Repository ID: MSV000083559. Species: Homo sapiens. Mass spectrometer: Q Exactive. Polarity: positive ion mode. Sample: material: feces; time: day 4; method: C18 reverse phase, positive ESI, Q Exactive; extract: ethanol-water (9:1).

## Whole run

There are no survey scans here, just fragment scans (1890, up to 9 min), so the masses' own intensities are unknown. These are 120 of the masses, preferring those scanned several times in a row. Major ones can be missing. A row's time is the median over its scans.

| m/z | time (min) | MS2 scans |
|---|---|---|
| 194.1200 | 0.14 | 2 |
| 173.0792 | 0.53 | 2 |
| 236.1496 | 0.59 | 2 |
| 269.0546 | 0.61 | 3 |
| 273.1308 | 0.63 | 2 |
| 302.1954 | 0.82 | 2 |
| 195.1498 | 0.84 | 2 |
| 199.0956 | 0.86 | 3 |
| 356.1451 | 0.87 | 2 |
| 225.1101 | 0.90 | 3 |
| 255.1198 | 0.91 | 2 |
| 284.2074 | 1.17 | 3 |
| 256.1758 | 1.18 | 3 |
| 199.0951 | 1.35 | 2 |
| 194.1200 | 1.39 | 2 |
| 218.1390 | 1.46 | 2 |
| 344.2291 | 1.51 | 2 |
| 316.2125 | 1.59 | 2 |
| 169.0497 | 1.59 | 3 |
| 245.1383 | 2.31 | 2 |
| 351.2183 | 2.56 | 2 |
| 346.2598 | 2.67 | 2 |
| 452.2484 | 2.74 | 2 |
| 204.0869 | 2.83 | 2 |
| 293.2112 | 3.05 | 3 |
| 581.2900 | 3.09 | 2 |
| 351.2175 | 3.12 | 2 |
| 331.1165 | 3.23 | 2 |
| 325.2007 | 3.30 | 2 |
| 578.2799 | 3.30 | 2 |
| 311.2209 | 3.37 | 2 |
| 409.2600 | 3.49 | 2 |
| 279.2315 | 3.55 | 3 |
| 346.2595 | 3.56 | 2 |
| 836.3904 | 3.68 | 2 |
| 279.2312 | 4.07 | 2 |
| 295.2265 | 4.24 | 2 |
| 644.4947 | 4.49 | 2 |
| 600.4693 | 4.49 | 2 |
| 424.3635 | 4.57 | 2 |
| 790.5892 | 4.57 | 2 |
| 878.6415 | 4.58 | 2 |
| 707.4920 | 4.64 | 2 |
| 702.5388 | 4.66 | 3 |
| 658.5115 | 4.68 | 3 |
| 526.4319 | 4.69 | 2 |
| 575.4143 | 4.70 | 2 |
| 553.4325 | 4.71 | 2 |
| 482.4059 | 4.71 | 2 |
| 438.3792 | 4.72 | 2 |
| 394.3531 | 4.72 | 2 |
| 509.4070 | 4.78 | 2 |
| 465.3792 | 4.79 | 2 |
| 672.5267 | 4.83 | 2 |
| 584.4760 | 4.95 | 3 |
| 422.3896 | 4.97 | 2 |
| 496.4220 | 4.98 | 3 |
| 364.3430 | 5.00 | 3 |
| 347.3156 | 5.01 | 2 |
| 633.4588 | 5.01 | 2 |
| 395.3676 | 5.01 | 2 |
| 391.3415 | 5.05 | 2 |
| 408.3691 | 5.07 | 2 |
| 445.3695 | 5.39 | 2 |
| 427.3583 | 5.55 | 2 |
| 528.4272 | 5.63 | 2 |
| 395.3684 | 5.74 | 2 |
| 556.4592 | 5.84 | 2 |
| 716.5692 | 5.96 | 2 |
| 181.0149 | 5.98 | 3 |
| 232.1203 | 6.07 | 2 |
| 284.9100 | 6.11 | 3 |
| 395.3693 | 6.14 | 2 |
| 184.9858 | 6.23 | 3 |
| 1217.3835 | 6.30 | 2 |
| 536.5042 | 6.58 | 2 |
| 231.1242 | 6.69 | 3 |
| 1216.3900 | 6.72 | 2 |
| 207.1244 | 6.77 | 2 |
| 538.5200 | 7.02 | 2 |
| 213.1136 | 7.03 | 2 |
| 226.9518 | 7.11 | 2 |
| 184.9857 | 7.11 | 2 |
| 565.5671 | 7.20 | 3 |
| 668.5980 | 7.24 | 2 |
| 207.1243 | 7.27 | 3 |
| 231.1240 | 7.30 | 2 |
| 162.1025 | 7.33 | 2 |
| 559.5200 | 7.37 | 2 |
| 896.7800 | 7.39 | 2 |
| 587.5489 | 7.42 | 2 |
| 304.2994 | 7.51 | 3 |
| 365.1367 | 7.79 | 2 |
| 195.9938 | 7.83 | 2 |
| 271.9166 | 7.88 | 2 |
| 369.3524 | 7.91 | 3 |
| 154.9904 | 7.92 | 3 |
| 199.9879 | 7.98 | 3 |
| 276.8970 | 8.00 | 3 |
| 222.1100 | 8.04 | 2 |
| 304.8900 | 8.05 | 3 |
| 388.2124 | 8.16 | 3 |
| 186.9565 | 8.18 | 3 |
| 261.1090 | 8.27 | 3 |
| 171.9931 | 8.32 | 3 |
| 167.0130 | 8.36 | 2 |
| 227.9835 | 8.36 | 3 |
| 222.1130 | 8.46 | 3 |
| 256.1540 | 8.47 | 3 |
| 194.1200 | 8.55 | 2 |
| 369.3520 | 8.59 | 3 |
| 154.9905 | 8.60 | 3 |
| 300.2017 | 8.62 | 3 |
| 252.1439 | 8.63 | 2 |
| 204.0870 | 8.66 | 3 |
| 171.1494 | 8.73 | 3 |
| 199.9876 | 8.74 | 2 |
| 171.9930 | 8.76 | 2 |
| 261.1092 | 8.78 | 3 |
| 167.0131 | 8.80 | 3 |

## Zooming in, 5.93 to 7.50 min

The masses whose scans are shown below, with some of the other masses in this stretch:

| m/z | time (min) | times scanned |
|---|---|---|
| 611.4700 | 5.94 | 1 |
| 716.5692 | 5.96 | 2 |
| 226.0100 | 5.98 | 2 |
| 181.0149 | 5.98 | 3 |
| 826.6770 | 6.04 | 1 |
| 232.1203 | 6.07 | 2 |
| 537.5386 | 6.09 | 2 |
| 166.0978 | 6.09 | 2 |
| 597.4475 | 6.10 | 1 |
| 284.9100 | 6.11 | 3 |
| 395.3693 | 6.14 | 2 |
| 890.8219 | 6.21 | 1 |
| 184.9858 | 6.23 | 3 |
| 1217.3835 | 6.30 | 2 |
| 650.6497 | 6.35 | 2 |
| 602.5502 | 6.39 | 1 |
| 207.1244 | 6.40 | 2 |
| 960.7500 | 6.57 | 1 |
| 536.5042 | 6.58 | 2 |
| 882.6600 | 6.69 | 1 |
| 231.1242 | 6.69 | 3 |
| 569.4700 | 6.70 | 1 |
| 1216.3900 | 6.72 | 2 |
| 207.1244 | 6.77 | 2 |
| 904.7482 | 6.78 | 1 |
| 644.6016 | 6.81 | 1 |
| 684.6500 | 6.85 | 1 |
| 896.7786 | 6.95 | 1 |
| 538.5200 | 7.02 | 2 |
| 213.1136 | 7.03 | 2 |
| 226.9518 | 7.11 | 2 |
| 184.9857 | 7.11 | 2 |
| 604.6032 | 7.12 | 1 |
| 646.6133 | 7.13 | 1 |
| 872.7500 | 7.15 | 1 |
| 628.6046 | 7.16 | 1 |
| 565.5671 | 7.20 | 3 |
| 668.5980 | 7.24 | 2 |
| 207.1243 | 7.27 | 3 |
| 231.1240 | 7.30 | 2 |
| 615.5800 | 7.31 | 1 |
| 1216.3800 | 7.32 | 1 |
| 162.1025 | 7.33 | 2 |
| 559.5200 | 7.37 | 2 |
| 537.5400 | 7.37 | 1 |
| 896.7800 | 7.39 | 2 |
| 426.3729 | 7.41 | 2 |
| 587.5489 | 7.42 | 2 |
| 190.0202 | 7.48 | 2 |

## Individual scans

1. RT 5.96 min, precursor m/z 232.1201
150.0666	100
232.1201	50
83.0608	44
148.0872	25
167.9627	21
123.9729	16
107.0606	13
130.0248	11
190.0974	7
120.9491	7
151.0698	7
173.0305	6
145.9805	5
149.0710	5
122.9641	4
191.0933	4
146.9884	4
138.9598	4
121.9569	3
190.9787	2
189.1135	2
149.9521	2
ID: Peaks explained: 150.0666 C7H8N3O+, 83.0608 C4H7N2+. Likely formula C11H13N5O ([M+H]+, ion C11H14N5O+). Confidence 0.84.

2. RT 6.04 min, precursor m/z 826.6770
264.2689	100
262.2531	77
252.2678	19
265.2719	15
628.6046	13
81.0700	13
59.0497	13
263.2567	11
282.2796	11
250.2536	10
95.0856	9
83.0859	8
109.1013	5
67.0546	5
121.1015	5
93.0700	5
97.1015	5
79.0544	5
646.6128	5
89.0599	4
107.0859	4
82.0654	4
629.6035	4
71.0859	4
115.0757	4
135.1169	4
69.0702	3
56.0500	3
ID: Peaks explained: 628.6046 C42H78NO2+, 264.2689 C18H34N+, 262.2531 C18H32N+, 252.2678 C17H34N+. Likely formula C48H91NO9 ([M+H]+, ion C48H92NO9+). Confidence 0.96. Class: Sphingolipids.

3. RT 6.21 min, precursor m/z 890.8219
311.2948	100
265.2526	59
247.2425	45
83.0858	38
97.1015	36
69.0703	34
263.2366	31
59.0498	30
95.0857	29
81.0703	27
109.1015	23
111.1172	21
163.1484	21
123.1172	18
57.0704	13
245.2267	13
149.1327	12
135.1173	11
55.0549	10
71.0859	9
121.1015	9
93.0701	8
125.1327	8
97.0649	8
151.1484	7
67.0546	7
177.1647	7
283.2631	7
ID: Assigned ions: 311.2948 C20H39O2+, 265.2526 C18H33O+, 247.2425 C18H31+, 97.1015 C7H13+, 83.0858 C6H11+, 69.0703 C5H9+. Best ion formula, uncertain: C56H108NO6+.

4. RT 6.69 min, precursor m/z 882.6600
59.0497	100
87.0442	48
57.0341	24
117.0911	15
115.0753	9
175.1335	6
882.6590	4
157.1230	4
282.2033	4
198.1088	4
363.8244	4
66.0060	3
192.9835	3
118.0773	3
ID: Best ion formula, uncertain: C48H93NNaO11+. Another ion of the same compound would help confirm this. Confidence 0.66.

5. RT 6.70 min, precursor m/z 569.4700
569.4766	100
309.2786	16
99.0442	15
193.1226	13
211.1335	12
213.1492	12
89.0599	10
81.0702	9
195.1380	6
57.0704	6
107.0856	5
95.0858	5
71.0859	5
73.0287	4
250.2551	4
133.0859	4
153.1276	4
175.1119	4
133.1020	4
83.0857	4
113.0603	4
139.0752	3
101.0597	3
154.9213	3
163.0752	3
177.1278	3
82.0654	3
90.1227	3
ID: Fragments with one fitting formula: 107.0856 C8H11+, 95.0858 C7H11+, 89.0599 C4H9O2+, 81.0702 C6H9+, 57.0704 C4H9+.

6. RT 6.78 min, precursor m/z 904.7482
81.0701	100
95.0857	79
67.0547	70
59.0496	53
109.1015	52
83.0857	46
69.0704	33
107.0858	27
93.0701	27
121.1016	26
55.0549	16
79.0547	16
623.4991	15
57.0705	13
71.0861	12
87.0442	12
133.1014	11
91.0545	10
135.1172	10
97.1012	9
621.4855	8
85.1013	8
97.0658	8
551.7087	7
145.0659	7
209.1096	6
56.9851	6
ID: Best ion formula, uncertain: C57H100NaO6+.

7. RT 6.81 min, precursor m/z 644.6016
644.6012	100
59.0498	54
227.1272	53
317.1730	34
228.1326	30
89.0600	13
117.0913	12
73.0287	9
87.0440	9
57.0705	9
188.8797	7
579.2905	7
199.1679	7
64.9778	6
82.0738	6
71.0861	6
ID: Fragments with one fitting formula: 117.0913 C6H13O2+, 89.0600 C4H9O2+, 87.0440 C4H7O2+, 73.0287 C3H5O2+, 59.0498 C3H7O+.

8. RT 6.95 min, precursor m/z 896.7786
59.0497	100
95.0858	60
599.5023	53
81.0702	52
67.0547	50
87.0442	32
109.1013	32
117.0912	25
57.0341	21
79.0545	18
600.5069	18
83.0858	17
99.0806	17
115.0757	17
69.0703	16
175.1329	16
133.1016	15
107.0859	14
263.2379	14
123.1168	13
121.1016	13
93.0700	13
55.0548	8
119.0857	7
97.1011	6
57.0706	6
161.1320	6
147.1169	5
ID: Fragments with one fitting formula: 95.0858 C7H11+, 87.0442 C4H7O2+, 81.0702 C6H9+, 67.0547 C5H7+, 59.0497 C3H7O+.

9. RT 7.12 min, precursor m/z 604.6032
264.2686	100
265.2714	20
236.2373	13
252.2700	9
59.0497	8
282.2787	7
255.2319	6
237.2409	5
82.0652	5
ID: Assigned ions: 264.2686 C18H34N+, 252.2700 C17H34N+, 236.2373 C16H30N+, 59.0497 C3H7O+. Fragments are those of a ceramide. Mass fits Cer 18:1;O2/22:0, C40H79NO3, as [M+H-H2O]+. Double-bond positions are not determined.

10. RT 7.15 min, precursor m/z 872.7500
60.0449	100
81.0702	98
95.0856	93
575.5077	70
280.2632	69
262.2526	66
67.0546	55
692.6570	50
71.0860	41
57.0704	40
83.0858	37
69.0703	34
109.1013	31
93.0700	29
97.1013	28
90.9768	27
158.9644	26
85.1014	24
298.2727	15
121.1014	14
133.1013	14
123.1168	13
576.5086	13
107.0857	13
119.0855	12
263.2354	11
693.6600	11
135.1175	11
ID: Fragments with one fitting formula: 95.0856 C7H11+, 81.0702 C6H9+, 71.0860 C5H11+, 67.0546 C5H7+, 60.0449 C2H6NO+.

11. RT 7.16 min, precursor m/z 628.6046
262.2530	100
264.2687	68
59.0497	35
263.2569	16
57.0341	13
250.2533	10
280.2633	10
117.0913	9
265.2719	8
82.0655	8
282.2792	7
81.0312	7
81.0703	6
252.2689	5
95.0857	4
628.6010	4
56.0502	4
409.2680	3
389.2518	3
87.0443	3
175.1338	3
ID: Assigned product ions: 264.2687 C18H34N+, 262.2530 C18H32N+, 59.0497 C3H7O+, 57.0341 C3H5O+. Cer 42:3;O2, C42H79NO3, [M+H-H2O]+; ceramide by its class-specific fragments.

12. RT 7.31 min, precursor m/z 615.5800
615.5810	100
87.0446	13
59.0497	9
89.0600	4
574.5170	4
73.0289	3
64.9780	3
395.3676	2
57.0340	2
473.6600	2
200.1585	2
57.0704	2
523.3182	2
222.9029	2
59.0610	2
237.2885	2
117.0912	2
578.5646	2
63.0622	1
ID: Likely inorganic or metal-containing ion. This scan alone may not settle the call. Confidence 0.78.

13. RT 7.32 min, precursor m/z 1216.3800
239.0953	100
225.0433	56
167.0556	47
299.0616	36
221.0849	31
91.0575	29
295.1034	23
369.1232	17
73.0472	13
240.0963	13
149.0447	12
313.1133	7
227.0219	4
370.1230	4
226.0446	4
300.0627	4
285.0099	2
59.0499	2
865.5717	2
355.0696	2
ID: Likely siloxane background ion. Confidence 0.95.

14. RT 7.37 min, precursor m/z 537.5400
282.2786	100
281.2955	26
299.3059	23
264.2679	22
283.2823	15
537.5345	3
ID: Assigned ions: 299.3059 C18H39N2O+, 282.2786 C18H36NO+, 281.2955 C18H37N2+, 264.2679 C18H34N+. Best ion formula, uncertain: C34H69N2O2+. Confidence 0.63.
Ranked candidates for C34H68N2O2 [M+H]+: N-[2-(hexadecanoylamino)ethyl]hexadecanamide, CCCCCCCCCCCCCCCC(=O)NCCNC(=O)CCCCCCCCCCCCCCC (33%); N-(2-aminoethyl)-N-hexadecanoylhexadecanamide, CCCCCCCCCCCCCCCC(=O)N(CCN)C(=O)CCCCCCCCCCCCCCC (4%); other (63%)

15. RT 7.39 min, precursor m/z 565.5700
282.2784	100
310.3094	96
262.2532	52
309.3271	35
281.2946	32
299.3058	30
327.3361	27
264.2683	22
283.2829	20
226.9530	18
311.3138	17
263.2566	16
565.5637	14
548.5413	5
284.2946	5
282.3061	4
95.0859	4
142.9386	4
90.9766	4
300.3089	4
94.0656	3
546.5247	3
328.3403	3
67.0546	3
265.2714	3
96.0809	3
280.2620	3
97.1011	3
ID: Assigned product ions: 310.3094 C20H40NO+, 309.3271 C20H41N2+, 299.3058 C18H39N2O+, 282.2784 C18H36NO+, 281.2946 C18H37N2+, 262.2532 C18H32N+. Likely N-[2-(hexadecanoylamino)ethyl]octadecanamide, CCCCCCCCCCCCCCCCCC(=O)NCCNC(=O)CCCCCCCCCCCCCCC or a close isomer (C36H72N2O2, [M+H]+). Confidence 0.71.

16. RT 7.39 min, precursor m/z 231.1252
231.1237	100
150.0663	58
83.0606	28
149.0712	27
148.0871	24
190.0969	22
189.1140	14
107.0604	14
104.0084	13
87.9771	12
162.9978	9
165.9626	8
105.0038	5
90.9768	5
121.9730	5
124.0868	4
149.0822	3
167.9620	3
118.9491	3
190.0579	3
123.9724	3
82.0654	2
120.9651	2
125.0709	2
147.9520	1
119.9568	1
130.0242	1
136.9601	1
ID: Best ion formula, uncertain: C12H15N4O+. This spectrum alone may not be enough to confirm it. Confidence 0.77.

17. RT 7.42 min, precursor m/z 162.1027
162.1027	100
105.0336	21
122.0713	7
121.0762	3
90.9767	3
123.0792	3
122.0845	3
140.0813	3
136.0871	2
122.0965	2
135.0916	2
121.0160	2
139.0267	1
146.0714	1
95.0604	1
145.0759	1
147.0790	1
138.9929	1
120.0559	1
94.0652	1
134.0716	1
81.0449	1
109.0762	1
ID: Peaks explained: 122.0713 C6H8N3+, 121.0762 C7H9N2+. Likely formula C9H11N3 ([M+H]+, ion C9H12N3+).

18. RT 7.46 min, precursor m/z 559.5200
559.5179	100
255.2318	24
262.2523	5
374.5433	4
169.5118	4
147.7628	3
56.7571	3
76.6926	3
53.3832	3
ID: Best ion formula, uncertain: C34H68N2NaO2+. Another ion of the same compound would help confirm this. Confidence 0.62.

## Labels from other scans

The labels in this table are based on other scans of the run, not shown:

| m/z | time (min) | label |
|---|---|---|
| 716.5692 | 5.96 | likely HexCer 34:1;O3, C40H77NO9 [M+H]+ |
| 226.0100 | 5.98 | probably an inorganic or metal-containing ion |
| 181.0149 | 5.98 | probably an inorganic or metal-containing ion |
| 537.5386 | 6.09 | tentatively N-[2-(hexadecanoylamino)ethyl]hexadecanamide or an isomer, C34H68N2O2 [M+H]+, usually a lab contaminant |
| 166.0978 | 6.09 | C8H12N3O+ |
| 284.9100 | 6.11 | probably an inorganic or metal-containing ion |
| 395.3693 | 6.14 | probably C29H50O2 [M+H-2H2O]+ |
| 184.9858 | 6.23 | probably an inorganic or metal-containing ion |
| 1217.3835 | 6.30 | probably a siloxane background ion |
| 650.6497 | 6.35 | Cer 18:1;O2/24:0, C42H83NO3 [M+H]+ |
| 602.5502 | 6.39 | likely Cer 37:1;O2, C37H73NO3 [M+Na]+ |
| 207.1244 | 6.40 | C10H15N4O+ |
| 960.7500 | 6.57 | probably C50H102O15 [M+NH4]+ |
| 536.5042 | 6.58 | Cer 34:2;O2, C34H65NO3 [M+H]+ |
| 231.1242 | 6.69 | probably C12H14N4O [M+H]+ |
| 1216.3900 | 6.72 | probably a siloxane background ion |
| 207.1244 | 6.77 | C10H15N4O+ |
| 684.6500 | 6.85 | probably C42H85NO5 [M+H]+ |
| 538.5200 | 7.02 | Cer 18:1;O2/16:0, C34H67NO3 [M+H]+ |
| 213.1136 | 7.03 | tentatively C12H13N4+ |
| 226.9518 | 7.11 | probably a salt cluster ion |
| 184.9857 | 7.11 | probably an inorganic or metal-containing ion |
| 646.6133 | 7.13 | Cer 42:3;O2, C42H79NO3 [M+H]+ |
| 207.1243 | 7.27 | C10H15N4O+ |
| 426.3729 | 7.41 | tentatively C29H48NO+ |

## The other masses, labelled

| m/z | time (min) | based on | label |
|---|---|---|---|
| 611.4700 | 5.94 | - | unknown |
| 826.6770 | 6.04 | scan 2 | probably C48H91NO9 [M+H]+ |
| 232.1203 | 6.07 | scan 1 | probably C11H13N5O [M+H]+ |
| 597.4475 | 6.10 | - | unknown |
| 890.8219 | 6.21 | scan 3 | tentatively C56H108NO6+ |
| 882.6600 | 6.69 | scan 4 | tentatively C48H93NNaO11+ |
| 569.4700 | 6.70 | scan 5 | unknown |
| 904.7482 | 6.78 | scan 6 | perhaps an isotope peak of C57H100NaO6+ |
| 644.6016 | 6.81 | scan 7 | unknown |
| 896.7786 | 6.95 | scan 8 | unknown |
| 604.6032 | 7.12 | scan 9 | Cer 18:1;O2/22:0, C40H79NO3 [M+H-H2O]+ |
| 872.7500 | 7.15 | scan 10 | unknown |
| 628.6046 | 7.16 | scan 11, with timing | probably [M+H-H2O]+ of the molecule that gives 646.6133 (Cer 42:3;O2) |
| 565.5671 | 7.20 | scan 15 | likely N-[2-(hexadecanoylamino)ethyl]octadecanamide or an isomer, C36H72N2O2 [M+H]+, usually a lab contaminant |
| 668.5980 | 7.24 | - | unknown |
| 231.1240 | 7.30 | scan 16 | tentatively C12H15N4O+ |
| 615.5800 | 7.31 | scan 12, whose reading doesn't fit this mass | unknown |
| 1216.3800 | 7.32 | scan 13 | probably a siloxane background ion |
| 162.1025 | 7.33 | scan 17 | probably C9H11N3 [M+H]+ |
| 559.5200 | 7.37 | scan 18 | tentatively C34H68N2NaO2+ |
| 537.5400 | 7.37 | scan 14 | tentatively C34H69N2O2+ |
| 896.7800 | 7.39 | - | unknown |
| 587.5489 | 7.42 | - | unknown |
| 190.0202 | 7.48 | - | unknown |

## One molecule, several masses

- At 7.13 min, 2 masses probably come from one molecule, Cer 42:3;O2 (C42H79NO3): 646.6133 [M+H]+ and 628.6046 [M+H-H2O]+.